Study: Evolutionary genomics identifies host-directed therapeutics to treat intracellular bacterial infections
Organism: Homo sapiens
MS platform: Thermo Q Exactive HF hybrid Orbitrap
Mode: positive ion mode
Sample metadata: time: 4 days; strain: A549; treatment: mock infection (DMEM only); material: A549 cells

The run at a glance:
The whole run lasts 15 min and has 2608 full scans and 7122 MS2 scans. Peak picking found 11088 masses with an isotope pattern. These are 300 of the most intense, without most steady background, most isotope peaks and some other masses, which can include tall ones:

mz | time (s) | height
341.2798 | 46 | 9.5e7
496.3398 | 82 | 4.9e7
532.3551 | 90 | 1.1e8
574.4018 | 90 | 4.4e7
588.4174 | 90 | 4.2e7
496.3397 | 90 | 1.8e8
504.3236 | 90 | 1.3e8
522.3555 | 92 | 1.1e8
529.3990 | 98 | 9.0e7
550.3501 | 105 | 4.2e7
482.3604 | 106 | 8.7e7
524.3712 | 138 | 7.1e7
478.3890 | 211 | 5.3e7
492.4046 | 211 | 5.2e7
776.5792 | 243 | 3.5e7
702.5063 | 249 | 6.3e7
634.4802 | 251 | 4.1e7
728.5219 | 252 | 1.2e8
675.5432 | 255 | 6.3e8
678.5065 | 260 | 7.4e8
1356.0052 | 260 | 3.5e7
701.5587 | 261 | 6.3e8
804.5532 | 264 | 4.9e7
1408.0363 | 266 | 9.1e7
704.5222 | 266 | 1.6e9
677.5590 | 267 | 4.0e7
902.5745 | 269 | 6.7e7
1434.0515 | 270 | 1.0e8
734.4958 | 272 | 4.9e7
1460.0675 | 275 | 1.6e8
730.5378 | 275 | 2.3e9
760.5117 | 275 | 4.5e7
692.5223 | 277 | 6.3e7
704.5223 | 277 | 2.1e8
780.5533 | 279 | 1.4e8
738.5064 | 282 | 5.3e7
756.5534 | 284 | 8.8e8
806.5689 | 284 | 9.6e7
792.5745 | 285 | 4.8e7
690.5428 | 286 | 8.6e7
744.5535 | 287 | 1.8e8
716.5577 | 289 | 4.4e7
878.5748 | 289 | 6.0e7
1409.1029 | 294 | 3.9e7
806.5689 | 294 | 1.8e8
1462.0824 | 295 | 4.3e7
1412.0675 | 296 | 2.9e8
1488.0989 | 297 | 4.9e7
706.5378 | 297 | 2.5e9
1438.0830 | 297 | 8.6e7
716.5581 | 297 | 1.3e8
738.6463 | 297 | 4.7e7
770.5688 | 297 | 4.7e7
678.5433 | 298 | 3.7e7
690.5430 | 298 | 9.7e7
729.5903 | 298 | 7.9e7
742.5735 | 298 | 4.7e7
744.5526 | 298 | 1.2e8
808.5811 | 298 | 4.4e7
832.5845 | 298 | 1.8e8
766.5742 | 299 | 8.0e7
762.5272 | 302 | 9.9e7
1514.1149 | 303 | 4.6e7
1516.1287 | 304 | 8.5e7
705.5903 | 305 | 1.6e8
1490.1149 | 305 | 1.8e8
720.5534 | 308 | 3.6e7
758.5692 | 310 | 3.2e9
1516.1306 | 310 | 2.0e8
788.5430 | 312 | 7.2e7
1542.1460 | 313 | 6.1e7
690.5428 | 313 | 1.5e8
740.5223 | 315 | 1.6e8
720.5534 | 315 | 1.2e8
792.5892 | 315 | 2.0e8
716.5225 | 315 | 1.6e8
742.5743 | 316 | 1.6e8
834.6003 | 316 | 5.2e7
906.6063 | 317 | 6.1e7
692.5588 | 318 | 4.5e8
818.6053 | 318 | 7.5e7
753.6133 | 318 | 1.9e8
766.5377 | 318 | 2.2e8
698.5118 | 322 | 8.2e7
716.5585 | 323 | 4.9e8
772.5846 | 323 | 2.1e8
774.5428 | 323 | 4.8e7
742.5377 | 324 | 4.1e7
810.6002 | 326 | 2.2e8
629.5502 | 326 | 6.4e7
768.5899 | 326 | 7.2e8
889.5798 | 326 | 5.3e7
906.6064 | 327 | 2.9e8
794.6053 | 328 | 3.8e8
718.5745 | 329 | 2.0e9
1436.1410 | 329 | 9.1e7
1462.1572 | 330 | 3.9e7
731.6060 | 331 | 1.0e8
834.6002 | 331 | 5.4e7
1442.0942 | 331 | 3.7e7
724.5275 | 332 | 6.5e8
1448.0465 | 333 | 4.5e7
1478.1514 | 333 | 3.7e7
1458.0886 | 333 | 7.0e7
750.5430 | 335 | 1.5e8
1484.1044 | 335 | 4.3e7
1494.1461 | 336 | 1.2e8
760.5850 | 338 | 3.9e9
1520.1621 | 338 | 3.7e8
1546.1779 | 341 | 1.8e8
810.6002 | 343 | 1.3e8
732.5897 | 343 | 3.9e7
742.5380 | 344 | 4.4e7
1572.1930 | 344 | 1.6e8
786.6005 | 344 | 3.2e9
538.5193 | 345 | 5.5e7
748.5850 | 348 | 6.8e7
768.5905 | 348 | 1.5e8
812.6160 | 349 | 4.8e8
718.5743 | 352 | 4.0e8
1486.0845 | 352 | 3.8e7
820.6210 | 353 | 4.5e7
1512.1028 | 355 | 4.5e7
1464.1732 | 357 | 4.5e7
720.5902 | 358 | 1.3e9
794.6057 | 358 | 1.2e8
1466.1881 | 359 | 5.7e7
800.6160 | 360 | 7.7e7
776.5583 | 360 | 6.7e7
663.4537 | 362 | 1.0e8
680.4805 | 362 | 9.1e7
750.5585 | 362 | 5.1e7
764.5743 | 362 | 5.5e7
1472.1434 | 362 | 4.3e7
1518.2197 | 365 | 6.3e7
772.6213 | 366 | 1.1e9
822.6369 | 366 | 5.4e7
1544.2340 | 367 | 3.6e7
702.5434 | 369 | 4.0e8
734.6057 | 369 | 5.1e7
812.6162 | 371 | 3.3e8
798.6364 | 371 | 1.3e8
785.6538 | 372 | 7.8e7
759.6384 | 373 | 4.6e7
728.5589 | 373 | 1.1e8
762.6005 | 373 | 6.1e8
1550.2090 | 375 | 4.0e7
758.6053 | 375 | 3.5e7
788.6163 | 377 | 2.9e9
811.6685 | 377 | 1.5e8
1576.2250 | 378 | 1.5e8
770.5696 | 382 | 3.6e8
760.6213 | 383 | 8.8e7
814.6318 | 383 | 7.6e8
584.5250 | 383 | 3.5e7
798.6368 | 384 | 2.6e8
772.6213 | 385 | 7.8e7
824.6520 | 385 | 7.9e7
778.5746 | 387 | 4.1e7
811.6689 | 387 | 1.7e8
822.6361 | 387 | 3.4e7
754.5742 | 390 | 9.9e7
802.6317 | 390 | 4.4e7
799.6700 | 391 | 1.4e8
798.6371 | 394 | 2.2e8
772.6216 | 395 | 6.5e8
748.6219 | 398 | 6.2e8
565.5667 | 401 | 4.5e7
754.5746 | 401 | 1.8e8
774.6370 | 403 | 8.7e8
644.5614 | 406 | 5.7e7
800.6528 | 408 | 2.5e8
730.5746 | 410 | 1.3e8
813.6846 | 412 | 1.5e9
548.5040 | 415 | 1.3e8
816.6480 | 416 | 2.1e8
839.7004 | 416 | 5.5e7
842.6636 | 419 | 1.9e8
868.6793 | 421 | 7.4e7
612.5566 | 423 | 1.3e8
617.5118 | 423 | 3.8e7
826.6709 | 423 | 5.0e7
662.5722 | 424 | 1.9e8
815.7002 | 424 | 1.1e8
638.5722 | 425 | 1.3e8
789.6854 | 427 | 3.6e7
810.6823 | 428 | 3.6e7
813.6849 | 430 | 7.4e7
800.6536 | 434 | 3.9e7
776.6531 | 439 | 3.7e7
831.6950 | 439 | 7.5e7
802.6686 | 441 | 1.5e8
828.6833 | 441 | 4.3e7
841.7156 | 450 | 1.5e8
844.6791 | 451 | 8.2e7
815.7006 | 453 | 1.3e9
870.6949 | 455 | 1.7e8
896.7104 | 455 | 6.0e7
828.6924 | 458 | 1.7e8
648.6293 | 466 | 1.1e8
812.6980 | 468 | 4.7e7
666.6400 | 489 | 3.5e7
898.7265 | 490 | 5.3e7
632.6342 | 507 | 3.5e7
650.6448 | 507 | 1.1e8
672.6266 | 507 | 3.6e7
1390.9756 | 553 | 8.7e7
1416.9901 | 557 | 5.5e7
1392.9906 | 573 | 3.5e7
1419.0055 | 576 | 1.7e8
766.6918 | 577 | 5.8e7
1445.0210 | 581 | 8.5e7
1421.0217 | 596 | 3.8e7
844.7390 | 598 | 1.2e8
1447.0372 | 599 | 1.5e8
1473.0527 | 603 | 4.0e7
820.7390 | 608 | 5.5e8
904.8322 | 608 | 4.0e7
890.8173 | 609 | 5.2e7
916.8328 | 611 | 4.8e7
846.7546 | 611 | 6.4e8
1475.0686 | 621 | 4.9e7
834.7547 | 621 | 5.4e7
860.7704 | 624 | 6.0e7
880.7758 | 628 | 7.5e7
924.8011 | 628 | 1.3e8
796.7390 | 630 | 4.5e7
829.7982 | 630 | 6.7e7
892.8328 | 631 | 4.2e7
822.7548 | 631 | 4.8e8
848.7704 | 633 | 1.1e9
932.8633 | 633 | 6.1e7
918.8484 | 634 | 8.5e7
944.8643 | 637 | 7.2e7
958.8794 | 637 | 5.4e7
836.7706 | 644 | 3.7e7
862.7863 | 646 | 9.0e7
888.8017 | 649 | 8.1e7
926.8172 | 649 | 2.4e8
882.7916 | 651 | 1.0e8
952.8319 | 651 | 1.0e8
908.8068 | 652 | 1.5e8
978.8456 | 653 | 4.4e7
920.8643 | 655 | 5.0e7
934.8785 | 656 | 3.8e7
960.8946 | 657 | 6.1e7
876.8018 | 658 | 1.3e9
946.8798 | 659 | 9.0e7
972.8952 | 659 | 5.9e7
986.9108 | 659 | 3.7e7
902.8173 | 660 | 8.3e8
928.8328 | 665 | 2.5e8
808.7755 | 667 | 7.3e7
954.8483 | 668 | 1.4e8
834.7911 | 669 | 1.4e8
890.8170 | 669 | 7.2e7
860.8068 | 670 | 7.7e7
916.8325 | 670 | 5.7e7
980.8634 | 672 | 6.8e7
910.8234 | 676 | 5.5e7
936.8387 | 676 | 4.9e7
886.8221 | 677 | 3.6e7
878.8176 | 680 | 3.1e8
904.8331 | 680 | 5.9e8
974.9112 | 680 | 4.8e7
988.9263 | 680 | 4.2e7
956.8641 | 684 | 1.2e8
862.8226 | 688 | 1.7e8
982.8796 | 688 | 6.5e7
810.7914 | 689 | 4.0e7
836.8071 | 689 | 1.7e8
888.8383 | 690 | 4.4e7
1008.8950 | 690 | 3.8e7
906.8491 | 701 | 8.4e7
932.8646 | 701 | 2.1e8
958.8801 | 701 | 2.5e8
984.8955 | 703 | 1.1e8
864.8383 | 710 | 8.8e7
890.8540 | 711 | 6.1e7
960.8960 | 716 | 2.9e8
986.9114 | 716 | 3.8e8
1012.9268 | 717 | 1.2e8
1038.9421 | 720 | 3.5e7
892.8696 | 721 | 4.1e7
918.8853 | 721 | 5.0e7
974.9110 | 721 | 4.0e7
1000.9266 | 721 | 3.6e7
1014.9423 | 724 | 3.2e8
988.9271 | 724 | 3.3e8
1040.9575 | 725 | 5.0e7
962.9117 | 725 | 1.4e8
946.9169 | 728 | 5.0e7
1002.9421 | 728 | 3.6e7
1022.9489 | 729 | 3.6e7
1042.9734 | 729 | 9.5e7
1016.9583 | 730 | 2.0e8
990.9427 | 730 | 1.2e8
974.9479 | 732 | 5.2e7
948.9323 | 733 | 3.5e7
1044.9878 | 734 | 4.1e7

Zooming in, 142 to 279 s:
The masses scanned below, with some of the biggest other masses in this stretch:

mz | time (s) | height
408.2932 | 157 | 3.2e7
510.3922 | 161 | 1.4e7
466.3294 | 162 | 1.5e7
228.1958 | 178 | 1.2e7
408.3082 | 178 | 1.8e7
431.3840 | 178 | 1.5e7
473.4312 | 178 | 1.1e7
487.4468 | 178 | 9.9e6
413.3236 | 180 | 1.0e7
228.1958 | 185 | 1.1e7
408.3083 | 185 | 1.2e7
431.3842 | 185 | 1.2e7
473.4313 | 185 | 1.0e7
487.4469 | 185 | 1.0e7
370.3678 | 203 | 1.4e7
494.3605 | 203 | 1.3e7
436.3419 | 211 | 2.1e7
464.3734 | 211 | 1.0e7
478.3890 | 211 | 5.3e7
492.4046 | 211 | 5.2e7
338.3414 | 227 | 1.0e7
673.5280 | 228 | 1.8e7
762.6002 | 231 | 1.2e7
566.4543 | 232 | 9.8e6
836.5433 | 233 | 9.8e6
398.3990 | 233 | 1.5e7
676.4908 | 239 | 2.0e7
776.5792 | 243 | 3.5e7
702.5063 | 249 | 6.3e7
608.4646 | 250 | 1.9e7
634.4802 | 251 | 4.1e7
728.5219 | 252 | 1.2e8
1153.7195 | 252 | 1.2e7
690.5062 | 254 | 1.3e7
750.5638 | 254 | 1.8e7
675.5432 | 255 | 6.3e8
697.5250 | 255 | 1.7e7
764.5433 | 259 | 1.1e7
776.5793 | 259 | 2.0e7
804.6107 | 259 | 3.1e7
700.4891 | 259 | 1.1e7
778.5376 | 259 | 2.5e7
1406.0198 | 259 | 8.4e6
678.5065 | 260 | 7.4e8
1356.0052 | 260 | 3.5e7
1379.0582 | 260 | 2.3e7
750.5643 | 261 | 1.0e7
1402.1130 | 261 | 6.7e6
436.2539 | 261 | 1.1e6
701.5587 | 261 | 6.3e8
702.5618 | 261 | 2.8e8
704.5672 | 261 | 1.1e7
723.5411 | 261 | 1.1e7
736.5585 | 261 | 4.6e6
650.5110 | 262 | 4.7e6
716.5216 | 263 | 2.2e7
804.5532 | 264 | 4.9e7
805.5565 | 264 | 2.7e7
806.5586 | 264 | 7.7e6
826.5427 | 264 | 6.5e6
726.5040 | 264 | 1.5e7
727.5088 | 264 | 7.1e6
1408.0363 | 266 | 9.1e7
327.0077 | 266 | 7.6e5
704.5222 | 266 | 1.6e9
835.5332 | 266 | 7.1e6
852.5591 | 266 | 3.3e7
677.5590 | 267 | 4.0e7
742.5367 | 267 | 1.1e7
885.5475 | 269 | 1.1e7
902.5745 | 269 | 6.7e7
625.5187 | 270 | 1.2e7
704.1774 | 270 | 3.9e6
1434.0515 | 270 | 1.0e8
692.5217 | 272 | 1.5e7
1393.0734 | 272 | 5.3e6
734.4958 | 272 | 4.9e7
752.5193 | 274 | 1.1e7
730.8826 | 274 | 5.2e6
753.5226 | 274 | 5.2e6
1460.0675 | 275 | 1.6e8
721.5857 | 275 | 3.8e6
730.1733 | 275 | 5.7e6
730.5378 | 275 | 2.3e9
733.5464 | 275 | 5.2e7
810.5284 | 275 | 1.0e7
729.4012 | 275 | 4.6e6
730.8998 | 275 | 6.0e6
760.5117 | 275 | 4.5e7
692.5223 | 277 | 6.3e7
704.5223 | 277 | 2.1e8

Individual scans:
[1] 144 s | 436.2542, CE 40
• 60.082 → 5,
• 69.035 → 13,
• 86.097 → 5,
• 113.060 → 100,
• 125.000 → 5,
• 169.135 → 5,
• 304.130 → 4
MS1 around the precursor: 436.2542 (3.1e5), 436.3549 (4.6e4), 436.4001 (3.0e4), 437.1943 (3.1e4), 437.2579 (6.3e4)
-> Tentatively C=C(C)C(=O)OCCOCCOCCOCCOCCOCCOC(=O)C(=C)C (C20H34O9, [M+NH4]+). Likely class: Carboxylic acids and derivatives. A better scan would help confirm this.
Peak assignments: m/z 69.035 C4H5O+; m/z 113.060 C6H9O2+
Ranked candidates for C20H34O9 [M+NH4]+: 0.56 C=C(C)C(=O)OCCOCCOCCOCCOCCOCCOC(=O)C(=C)C; 0.44 other

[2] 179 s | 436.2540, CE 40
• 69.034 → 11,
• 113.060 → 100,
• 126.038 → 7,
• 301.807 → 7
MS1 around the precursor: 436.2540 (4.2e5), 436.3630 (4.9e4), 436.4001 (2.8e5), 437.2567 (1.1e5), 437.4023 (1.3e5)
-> Tentatively C=C(C)C(=O)OCCOCCOCCOCCOCCOCCOC(=O)C(=C)C (C20H34O9, [M+NH4]+). Likely class: Carboxylic acids and derivatives.
Peak assignments: m/z 69.034 C4H5O+; m/z 113.060 C6H9O2+
Ranked candidates for C20H34O9 [M+NH4]+: 0.68 C=C(C)C(=O)OCCOCCOCCOCCOCCOCCOC(=O)C(=C)C; 0.32 other

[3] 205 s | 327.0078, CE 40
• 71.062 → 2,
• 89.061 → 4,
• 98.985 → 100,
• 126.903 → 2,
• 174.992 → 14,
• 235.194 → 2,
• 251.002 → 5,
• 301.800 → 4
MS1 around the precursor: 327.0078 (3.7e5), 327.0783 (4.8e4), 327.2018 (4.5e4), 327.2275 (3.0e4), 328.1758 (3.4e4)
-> Composition C9H19Cl3O4P+; not identified further.

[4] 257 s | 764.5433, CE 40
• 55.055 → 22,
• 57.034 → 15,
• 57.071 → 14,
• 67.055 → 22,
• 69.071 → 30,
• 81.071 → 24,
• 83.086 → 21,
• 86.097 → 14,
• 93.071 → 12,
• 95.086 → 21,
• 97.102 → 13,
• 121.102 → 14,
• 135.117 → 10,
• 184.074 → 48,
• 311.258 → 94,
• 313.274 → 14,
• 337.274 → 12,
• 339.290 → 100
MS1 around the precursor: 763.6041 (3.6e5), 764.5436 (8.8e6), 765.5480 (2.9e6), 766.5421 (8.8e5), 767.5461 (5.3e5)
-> Composition C40H79NO10P+; not identified further.
Peak assignments: m/z 55.055 C4H7+; m/z 57.034 C3H5O+; m/z 57.071 C4H9+; m/z 67.055 C5H7+; m/z 69.071 C5H9+; m/z 81.071 C6H9+; m/z 83.086 C6H11+; m/z 93.071 C7H9+; m/z 95.086 C7H11+; m/z 97.102 C7H13+; m/z 121.102 C9H13+; m/z 135.117 C10H15+; m/z 184.074 C5H15NO4P+

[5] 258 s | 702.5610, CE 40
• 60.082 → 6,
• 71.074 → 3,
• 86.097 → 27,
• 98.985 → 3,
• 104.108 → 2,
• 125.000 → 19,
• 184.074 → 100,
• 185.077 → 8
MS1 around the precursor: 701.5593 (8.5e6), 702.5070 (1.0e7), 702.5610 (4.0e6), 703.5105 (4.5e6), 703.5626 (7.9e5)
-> Lipid SM 34:2;O2 (C39H77N2O6P, [M+H]+); chains and positions are not fixed. The selected precursor is its M+1 isotope peak. The spectrum may be mixed.

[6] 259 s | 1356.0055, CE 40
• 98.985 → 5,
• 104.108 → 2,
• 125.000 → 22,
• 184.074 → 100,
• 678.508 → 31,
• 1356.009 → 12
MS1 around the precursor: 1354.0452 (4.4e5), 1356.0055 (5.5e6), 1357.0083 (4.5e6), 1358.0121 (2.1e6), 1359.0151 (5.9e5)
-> Ion formula probably C72H145N2O16P2+. Likely class: Glycerophospholipids.
Peak assignments: m/z 98.985 H4O4P+; m/z 125.000 C2H6O4P+; m/z 184.074 C5H15NO4P+; m/z 1356.009 C72H145N2O16P2+ (precursor)

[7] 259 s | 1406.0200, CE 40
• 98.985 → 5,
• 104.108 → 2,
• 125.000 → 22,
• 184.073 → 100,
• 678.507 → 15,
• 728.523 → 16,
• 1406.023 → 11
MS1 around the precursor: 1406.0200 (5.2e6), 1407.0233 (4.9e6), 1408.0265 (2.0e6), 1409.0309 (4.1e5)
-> Likely the lipid PC 29:0 (C37H74NO8P, [2M+Na]+). Another ion of the same compound would help confirm this.

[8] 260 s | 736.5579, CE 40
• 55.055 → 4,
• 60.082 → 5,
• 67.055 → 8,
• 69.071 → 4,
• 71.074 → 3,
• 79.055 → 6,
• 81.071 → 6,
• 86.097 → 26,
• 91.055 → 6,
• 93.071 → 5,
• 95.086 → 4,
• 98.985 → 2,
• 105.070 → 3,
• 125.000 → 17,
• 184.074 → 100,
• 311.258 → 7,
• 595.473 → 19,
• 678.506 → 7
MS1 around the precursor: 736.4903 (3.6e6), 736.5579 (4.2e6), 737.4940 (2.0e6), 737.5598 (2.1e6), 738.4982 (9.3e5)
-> Small ions: 91.055 C7H7+, 86.097 C5H12N+, 81.071 C6H9+, 79.055 C6H7+, 67.055 C5H7+, 60.082 C3H10N+. Formula: undetermined. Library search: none.

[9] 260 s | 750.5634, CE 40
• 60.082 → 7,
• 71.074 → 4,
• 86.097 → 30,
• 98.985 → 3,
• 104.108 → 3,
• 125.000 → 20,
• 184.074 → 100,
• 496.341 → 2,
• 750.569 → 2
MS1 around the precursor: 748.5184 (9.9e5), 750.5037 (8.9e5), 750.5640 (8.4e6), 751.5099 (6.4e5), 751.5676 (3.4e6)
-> Composition C40H81NO9P+; not identified further. Likely class: Glycerophospholipids.
Peak assignments: m/z 60.082 C3H10N+; m/z 86.097 C5H12N+; m/z 125.000 C2H6O4P+; m/z 184.074 C5H15NO4P+; m/z 750.569 C40H81NO9P+ (precursor)

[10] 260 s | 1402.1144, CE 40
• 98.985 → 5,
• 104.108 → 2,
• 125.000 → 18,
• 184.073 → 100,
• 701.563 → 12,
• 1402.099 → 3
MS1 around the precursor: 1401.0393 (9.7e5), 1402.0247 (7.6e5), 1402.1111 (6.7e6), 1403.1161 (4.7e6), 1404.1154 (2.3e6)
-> Likely the lipid SM 34:2;O2 (C39H77N2O6P, [2M+H]+). Another ion of the same compound would help confirm this.
Peak assignments: m/z 98.985 H4O4P+; m/z 125.000 C2H6O4P+

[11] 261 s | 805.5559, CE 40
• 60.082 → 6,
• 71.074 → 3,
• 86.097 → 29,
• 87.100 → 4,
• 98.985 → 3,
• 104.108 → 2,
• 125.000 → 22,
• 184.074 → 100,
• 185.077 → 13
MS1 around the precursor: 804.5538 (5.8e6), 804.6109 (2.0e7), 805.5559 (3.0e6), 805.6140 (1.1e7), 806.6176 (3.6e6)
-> Lipid PC 38:7 (C46H78NO8P, [M+H]+); chains and positions are not fixed. The selected precursor is its M+1 isotope peak. The spectrum may be mixed.

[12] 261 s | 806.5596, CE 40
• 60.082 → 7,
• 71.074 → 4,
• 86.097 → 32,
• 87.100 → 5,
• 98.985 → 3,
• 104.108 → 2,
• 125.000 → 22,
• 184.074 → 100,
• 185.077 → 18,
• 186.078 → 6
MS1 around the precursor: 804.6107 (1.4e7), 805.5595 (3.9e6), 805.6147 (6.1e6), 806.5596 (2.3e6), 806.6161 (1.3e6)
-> Likely the lipid PC 38:7 (C46H78NO8P, [M+H]+). The selected precursor is its M+2 isotope peak.

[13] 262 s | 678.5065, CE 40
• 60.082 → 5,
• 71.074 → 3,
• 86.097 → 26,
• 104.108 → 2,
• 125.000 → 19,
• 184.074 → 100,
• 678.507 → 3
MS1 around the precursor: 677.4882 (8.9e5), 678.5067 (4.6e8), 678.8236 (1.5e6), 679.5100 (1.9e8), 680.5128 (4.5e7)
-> phosphatidylcholine; PC 28:0; C36H72NO8P; [M+H]+. Sum composition; the individual chains are not resolved.
Peak assignments: m/z 60.082 C3H10N+; m/z 86.097 C5H12N+; m/z 125.000 C2H6O4P+; m/z 184.074 C5H15NO4P+; m/z 678.507 C36H73NO8P+ (precursor)

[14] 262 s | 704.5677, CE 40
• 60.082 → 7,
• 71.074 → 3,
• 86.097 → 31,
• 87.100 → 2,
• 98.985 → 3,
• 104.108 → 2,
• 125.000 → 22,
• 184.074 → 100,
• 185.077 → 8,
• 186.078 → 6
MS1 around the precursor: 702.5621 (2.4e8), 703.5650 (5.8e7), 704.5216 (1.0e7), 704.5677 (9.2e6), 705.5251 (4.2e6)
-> Small ions: 86.097 C5H12N+, 60.082 C3H10N+. Formula: undetermined. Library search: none. The spectrum may be mixed.

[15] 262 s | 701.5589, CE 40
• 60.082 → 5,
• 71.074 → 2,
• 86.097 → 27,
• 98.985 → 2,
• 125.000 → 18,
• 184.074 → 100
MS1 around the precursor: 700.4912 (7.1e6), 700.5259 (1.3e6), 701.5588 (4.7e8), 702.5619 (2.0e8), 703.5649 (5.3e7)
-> Elutes with scan 10, and together they fit one molecule, C39H77N2O6P, as [2M+H]+ there and [M+H]+ here. Level 3: SM 34:2;O2 | C39H77N2O6P | [M+H]+.
Peak assignments: m/z 60.082 C3H10N+; m/z 86.097 C5H12N+; m/z 125.000 C2H6O4P+; m/z 184.074 C5H15NO4P+

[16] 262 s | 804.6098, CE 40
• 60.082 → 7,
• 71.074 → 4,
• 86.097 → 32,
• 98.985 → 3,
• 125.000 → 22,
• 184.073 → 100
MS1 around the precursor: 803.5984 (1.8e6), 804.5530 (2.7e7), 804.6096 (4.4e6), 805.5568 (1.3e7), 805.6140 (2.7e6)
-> Ion C44H87NO9P+, likely [M+H]+ of C44H86NO9P; structure open. Likely class: Glycerophospholipids. The spectrum may be mixed.
Peak assignments: m/z 60.082 C3H10N+; m/z 86.097 C5H12N+; m/z 125.000 C2H6O4P+; m/z 184.073 C5H15NO4P+

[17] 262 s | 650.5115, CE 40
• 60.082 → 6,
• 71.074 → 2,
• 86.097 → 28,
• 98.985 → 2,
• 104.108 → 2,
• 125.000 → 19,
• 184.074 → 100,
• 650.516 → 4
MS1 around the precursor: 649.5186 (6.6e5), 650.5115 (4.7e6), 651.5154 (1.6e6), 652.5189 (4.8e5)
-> Likely the lipid PC O-27:0 (C35H72NO7P, [M+H]+).
Peak assignments: m/z 60.082 C3H10N+; m/z 86.097 C5H12N+; m/z 125.000 C2H6O4P+; m/z 184.074 C5H15NO4P+; m/z 650.516 C35H73NO7P+ (precursor)

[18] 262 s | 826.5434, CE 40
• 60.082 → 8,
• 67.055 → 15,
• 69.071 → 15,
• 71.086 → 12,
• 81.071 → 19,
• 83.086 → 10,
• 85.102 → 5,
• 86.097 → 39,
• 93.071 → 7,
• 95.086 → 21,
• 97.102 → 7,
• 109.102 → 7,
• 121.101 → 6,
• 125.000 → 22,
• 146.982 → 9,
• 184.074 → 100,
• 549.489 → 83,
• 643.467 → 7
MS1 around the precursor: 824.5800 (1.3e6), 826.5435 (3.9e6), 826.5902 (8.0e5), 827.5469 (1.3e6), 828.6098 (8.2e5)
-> Small ions: 121.101 C9H13+, 109.102 C8H13+, 97.102 C7H13+, 95.086 C7H11+, 93.071 C7H9+, 86.097 C5H12N+, 85.102 C6H13+, 83.086 C6H11+, 81.071 C6H9+, 71.086 C5H11+, 69.071 C5H9+, 67.055 C5H7+, 60.082 C3H10N+. Formula: undetermined. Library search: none.

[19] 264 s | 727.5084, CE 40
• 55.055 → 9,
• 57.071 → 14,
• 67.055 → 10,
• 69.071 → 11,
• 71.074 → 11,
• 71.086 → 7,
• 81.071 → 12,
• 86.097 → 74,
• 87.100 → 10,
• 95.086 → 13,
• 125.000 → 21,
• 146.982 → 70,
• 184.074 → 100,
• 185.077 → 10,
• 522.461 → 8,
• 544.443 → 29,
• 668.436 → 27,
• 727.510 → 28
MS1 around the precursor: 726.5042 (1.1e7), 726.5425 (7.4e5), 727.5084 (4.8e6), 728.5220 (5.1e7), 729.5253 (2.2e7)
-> Likely the lipid PC 32:4 (C40H72NO8P, [M+H]+). The selected precursor is its M+1 isotope peak.

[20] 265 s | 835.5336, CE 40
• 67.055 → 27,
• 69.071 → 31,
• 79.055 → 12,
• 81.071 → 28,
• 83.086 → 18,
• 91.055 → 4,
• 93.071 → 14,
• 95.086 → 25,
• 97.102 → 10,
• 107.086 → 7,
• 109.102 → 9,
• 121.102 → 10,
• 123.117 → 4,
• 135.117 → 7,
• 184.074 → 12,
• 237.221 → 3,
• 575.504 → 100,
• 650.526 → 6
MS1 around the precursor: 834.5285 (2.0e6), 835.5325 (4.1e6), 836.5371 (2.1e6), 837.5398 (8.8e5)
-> Composition C43H80O13P+; not identified further. Likely class: Glycerophospholipids.
Peak assignments: m/z 67.055 C5H7+; m/z 69.071 C5H9+; m/z 79.055 C6H7+; m/z 81.071 C6H9+; m/z 83.086 C6H11+; m/z 91.055 C7H7+; m/z 93.071 C7H9+; m/z 95.086 C7H11+; m/z 97.102 C7H13+; m/z 107.086 C8H11+; m/z 109.102 C8H13+; m/z 121.102 C9H13+; m/z 135.117 C10H15+

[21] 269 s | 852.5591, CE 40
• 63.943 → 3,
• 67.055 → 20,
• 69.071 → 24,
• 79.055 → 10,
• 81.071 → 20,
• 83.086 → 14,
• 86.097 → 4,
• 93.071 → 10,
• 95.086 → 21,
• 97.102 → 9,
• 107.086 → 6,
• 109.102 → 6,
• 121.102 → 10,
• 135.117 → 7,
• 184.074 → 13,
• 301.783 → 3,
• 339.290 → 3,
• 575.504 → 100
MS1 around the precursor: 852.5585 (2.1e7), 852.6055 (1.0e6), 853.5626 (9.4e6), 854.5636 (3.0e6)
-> Level 3: PI 34:2 | C43H79O13P | [M+NH4]+.
Peak assignments: m/z 67.055 C5H7+; m/z 69.071 C5H9+; m/z 79.055 C6H7+; m/z 81.071 C6H9+; m/z 83.086 C6H11+; m/z 93.071 C7H9+; m/z 95.086 C7H11+; m/z 97.102 C7H13+; m/z 107.086 C8H11+; m/z 109.102 C8H13+; m/z 121.102 C9H13+; m/z 135.117 C10H15+

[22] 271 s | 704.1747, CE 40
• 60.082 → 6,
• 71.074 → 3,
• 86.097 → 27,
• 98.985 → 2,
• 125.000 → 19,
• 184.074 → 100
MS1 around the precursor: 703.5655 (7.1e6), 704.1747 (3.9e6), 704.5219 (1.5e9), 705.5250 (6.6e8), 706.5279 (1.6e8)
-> Small ions: 86.097 C5H12N+, 60.082 C3H10N+. Ranked ion formulas (unconfirmed): C34H35KNO13+ 0.20. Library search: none. The spectrum may be mixed.

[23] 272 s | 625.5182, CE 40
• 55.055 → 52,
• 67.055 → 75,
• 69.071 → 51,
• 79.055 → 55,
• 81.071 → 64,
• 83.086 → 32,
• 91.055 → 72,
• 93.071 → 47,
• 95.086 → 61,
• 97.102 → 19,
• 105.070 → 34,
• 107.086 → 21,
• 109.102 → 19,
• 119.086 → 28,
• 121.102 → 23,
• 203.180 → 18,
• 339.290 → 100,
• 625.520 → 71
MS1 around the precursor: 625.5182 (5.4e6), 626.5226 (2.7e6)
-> Composition C41H69O4+; not identified further.
Peak assignments: m/z 55.055 C4H7+; m/z 67.055 C5H7+; m/z 69.071 C5H9+; m/z 79.055 C6H7+; m/z 81.071 C6H9+; m/z 83.086 C6H11+; m/z 91.055 C7H7+; m/z 93.071 C7H9+; m/z 95.086 C7H11+; m/z 97.102 C7H13+; m/z 105.070 C8H9+; m/z 107.086 C8H11+; m/z 109.102 C8H13+; m/z 119.086 C9H11+; m/z 121.102 C9H13+; m/z 625.520 C41H69O4+ (precursor)

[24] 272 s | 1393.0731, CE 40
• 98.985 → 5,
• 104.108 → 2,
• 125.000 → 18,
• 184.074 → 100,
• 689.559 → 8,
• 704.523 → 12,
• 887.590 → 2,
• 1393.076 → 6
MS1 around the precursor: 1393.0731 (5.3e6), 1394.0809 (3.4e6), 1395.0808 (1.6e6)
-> Likely the lipid PC O-30:2 (C38H74NO7P, [2M+NH4]+). Another ion of the same compound would help confirm this.
Peak assignments: m/z 98.985 H4O4P+; m/z 125.000 C2H6O4P+; m/z 1393.076 C76H152N3O14P2+ (precursor)

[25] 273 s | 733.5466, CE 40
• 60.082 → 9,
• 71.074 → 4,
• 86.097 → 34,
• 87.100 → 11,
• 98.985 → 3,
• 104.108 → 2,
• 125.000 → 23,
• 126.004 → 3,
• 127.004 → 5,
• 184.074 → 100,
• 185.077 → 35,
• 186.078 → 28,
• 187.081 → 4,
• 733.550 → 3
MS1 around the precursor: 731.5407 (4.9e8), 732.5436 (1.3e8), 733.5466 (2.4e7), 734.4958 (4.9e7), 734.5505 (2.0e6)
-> Ion formula probably C39H78N2O8P+. Another ion of the same compound would help confirm this.
Peak assignments: m/z 60.082 C3H10N+; m/z 86.097 C5H12N+; m/z 125.000 C2H6O4P+; m/z 184.074 C5H15NO4P+; m/z 733.550 C39H78N2O8P+ (precursor)

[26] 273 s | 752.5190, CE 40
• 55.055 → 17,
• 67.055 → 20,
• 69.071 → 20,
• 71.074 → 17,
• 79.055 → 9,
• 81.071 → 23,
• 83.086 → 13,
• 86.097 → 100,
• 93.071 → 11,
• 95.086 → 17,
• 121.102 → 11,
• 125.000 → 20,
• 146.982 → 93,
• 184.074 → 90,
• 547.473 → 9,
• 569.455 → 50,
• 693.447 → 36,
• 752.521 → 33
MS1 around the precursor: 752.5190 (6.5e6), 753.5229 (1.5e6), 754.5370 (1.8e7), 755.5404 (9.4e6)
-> Ion formula probably C40H76NNaO8P+. Likely class: Glycerophospholipids.
Peak assignments: m/z 55.055 C4H7+; m/z 67.055 C5H7+; m/z 69.071 C5H9+; m/z 79.055 C6H7+; m/z 81.071 C6H9+; m/z 83.086 C6H11+; m/z 86.097 C5H12N+; m/z 93.071 C7H9+; m/z 95.086 C7H11+; m/z 121.102 C9H13+; m/z 146.982 C2H5NaO4P+; m/z 547.473 C33H64NaO4+; m/z 752.521 C40H76NNaO8P+ (precursor)

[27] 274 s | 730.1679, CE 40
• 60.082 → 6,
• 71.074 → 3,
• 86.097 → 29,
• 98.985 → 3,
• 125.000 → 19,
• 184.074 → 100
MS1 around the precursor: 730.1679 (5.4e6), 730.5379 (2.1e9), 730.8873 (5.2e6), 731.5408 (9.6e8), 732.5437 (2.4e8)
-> Small ions: 86.097 C5H12N+, 60.082 C3H10N+. Ranked ion formulas (unconfirmed): C37H33NO13P+ 0.14; C42H29NNaO10+ 0.10. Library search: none. The spectrum may be mixed.

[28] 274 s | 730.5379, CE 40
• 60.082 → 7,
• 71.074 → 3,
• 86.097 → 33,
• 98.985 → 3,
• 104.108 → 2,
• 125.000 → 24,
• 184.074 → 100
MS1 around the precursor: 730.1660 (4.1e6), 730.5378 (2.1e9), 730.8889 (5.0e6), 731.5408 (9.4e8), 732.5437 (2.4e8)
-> Comes out with scan 26, and together they fit one molecule, C40H76NO8P, as [M+Na]+ there and [M+H]+ here. Lipid: PC 32:2 (C40H76NO8P, [M+H]+).
Peak assignments: m/z 60.082 C3H10N+; m/z 86.097 C5H12N+; m/z 125.000 C2H6O4P+; m/z 184.074 C5H15NO4P+

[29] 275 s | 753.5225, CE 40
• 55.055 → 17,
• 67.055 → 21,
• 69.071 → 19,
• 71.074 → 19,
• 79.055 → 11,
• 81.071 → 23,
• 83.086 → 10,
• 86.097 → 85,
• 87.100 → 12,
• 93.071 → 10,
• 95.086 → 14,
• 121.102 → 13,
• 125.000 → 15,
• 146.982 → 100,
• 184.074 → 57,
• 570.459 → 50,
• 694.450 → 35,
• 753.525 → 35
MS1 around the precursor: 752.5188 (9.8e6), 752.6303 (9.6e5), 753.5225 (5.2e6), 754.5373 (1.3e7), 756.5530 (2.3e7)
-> Likely the lipid PC 32:2 (C40H76NO8P, [M+Na]+). The selected precursor is its M+1 isotope peak.

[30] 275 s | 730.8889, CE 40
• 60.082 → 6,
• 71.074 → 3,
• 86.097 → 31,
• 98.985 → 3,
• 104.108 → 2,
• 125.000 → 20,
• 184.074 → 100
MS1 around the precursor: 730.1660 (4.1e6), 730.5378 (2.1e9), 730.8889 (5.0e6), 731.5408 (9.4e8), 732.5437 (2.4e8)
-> Small ions: 86.097 C5H12N+, 60.082 C3H10N+. Formula: undetermined. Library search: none. The spectrum may be mixed.

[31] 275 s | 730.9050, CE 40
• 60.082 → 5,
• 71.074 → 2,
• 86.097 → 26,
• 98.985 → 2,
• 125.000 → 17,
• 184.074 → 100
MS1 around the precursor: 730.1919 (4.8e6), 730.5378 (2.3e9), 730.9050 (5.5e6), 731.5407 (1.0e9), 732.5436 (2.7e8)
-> Small ions: 86.097 C5H12N+, 60.082 C3H10N+. Formula: undetermined. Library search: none. The spectrum may be mixed.

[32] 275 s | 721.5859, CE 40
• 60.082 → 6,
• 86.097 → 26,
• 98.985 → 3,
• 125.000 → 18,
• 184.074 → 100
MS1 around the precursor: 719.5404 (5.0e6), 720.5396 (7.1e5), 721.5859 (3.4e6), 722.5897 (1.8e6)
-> Ranked ion formulas (unconfirmed): C39H82N2O7P+ 0.82. Top candidate: [M+H]+ of C39H81N2O7P. If C39H82N2O7P+: fragments: 184.074 C5H15NO4P+, 125.000 C2H6O4P+, 86.097 C5H12N+, 60.082 C3H10N+. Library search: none.

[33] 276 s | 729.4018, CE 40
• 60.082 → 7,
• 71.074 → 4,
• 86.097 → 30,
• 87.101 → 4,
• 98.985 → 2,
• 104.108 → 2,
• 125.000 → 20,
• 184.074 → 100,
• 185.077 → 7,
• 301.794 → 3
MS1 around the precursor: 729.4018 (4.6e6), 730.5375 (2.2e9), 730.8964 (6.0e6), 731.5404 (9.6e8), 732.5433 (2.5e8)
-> Small ions: 86.097 C5H12N+, 60.082 C3H10N+. Formula: undetermined. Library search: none.

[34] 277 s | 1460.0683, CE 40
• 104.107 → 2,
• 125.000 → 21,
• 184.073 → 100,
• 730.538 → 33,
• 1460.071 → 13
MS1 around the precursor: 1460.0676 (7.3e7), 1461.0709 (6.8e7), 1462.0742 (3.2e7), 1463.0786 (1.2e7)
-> Comes out with scan 28, and together they fit one molecule, C40H76NO8P, as [M+H]+ there and [2M+H]+ here. Tentatively the lipid PC 32:2 (C40H76NO8P, [2M+H]+). Another ion of the same compound would help confirm this.
Peak assignments: m/z 125.000 C2H6O4P+; m/z 184.073 C5H15NO4P+; m/z 1460.071 C80H153N2O16P2+ (precursor)

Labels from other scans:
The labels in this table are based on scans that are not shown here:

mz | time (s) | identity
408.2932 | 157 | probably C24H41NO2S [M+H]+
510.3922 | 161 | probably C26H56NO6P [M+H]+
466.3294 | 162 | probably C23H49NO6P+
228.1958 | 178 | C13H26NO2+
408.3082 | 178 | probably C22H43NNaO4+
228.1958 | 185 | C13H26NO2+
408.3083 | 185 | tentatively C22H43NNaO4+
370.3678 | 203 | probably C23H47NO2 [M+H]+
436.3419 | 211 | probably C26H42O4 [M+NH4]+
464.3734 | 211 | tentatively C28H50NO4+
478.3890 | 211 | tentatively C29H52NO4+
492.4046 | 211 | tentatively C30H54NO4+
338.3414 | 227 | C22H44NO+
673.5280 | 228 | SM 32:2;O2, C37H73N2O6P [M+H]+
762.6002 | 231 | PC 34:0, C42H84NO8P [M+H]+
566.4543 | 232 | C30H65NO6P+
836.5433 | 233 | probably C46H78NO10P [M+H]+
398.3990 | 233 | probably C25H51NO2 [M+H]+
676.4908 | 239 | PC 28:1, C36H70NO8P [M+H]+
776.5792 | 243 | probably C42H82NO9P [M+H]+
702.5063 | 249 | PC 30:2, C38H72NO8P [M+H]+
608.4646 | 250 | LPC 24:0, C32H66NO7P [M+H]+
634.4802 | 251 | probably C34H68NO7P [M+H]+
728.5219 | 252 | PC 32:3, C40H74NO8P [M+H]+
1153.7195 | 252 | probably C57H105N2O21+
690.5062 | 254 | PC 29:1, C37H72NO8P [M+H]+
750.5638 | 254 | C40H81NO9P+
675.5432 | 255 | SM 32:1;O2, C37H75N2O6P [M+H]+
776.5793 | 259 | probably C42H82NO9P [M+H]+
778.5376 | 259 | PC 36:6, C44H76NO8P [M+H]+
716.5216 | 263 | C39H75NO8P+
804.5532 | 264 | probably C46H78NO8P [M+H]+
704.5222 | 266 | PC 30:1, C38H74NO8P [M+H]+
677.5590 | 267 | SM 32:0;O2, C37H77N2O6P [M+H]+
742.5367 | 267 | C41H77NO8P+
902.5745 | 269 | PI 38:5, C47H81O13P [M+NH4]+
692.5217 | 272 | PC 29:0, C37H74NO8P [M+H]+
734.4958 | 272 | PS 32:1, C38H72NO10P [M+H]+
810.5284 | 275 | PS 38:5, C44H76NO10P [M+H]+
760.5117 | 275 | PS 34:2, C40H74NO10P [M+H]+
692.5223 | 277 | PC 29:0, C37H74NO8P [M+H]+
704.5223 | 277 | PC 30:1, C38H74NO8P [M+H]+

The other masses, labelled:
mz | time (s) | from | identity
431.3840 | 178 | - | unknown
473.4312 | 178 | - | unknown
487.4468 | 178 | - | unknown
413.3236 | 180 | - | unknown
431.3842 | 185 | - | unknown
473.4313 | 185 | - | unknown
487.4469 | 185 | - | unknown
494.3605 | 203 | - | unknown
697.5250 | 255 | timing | probably [M+Na]+ of the molecule that gives 675.5432 (SM 32:1;O2)
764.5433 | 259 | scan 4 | C40H79NO10P+
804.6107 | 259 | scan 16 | probably C44H86NO9P [M+H]+ (the spectrum may be mixed)
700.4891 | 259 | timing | probably [M+Na]+ of the molecule that gives 678.5065 (PC 28:0)
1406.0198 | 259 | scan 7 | likely PC 29:0, C37H74NO8P [2M+Na]+
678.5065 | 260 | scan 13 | PC 28:0, C36H72NO8P [M+H]+
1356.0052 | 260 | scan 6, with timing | probably [2M+H]+ of the molecule that gives 678.5065 (PC 28:0)
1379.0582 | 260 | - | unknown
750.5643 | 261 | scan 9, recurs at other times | C40H81NO9P+ (perhaps background, or a peak's tail)
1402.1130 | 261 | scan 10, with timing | probably [2M+H]+ of the molecule that gives 701.5587 (SM 34:2;O2)
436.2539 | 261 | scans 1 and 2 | tentatively C=C(C)C(=O)OCCOCCOCCOCCOCCOCCOC(=O)C(=C)C, C20H34O9 [M+NH4]+, usually a lab contaminant
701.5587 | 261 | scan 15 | SM 34:2;O2, C39H77N2O6P [M+H]+
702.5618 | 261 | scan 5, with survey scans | probably an isotope peak of 701.5587
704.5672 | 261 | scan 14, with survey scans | probably an isotope peak of 701.5587
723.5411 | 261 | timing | probably [M+Na]+ of the molecule that gives 701.5587 (SM 34:2;O2)
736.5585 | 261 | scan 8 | unknown
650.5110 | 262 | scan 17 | likely PC O-27:0, C35H72NO7P [M+H]+
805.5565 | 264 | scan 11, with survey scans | probably an isotope peak of 804.5532
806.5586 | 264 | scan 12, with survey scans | probably an isotope peak of 804.5532
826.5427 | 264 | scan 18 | unknown
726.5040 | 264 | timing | probably [M+Na]+ of the molecule that gives 704.5222 (PC 30:1)
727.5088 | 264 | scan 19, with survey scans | probably an isotope peak of 726.5040
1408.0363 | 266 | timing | probably [2M+H]+ of the molecule that gives 704.5222 (PC 30:1)
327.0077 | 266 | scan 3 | probably C9H19Cl3O4P+
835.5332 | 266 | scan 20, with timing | probably [M+H]+ of the molecule that gives 852.5591 (PI 34:2)
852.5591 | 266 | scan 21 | PI 34:2, C43H79O13P [M+NH4]+
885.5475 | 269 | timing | probably [M+H]+ of the molecule that gives 902.5745 (PI 38:5)
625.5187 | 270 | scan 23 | C41H69O4+
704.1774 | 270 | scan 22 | unknown
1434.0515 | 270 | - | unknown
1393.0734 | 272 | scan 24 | likely PC O-30:2, C38H74NO7P [2M+NH4]+
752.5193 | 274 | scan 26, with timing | probably [M+Na]+ of the molecule that gives 730.5378 (PC 32:2)
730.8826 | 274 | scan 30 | unknown
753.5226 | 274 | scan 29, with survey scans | probably an isotope peak of 752.5193
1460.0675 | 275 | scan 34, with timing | probably [2M+H]+ of the molecule that gives 730.5378 (PC 32:2)
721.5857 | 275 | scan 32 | unknown
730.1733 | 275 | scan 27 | unknown
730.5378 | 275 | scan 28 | PC 32:2, C40H76NO8P [M+H]+
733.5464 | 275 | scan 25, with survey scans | probably an isotope peak of 730.5378, and not the ion that its scan alone suggests
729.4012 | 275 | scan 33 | unknown
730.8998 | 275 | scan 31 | unknown

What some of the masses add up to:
- At 255 s, 2 masses probably come from one molecule, SM 32:1;O2 (C37H75N2O6P): 675.5432 [M+H]+ and 697.5250 [M+Na]+.
- At 260 s, 3 masses probably come from one molecule, PC 28:0 (C36H72NO8P): 678.5065 [M+H]+, 700.4891 [M+Na]+ and 1356.0052 [2M+H]+.
- At 261 s, 3 masses probably come from one molecule, SM 34:2;O2 (C39H77N2O6P): 701.5587 [M+H]+, 723.5411 [M+Na]+ and 1402.1130 [2M+H]+.
- At 266 s, 3 masses probably come from one molecule, PC 30:1 (C38H74NO8P): 704.5222 [M+H]+, 726.5040 [M+Na]+ and 1408.0363 [2M+H]+.
- At 266 s, 2 masses probably come from one molecule, PI 34:2 (C43H79O13P): 852.5591 [M+NH4]+ and 835.5332 [M+H]+.
- At 269 s, 2 masses probably come from one molecule, PI 38:5 (C47H81O13P): 902.5745 [M+NH4]+ and 885.5475 [M+H]+.
- At 275 s, 3 masses probably come from one molecule, PC 32:2 (C40H76NO8P): 730.5378 [M+H]+, 752.5193 [M+Na]+ and 1460.0675 [2M+H]+.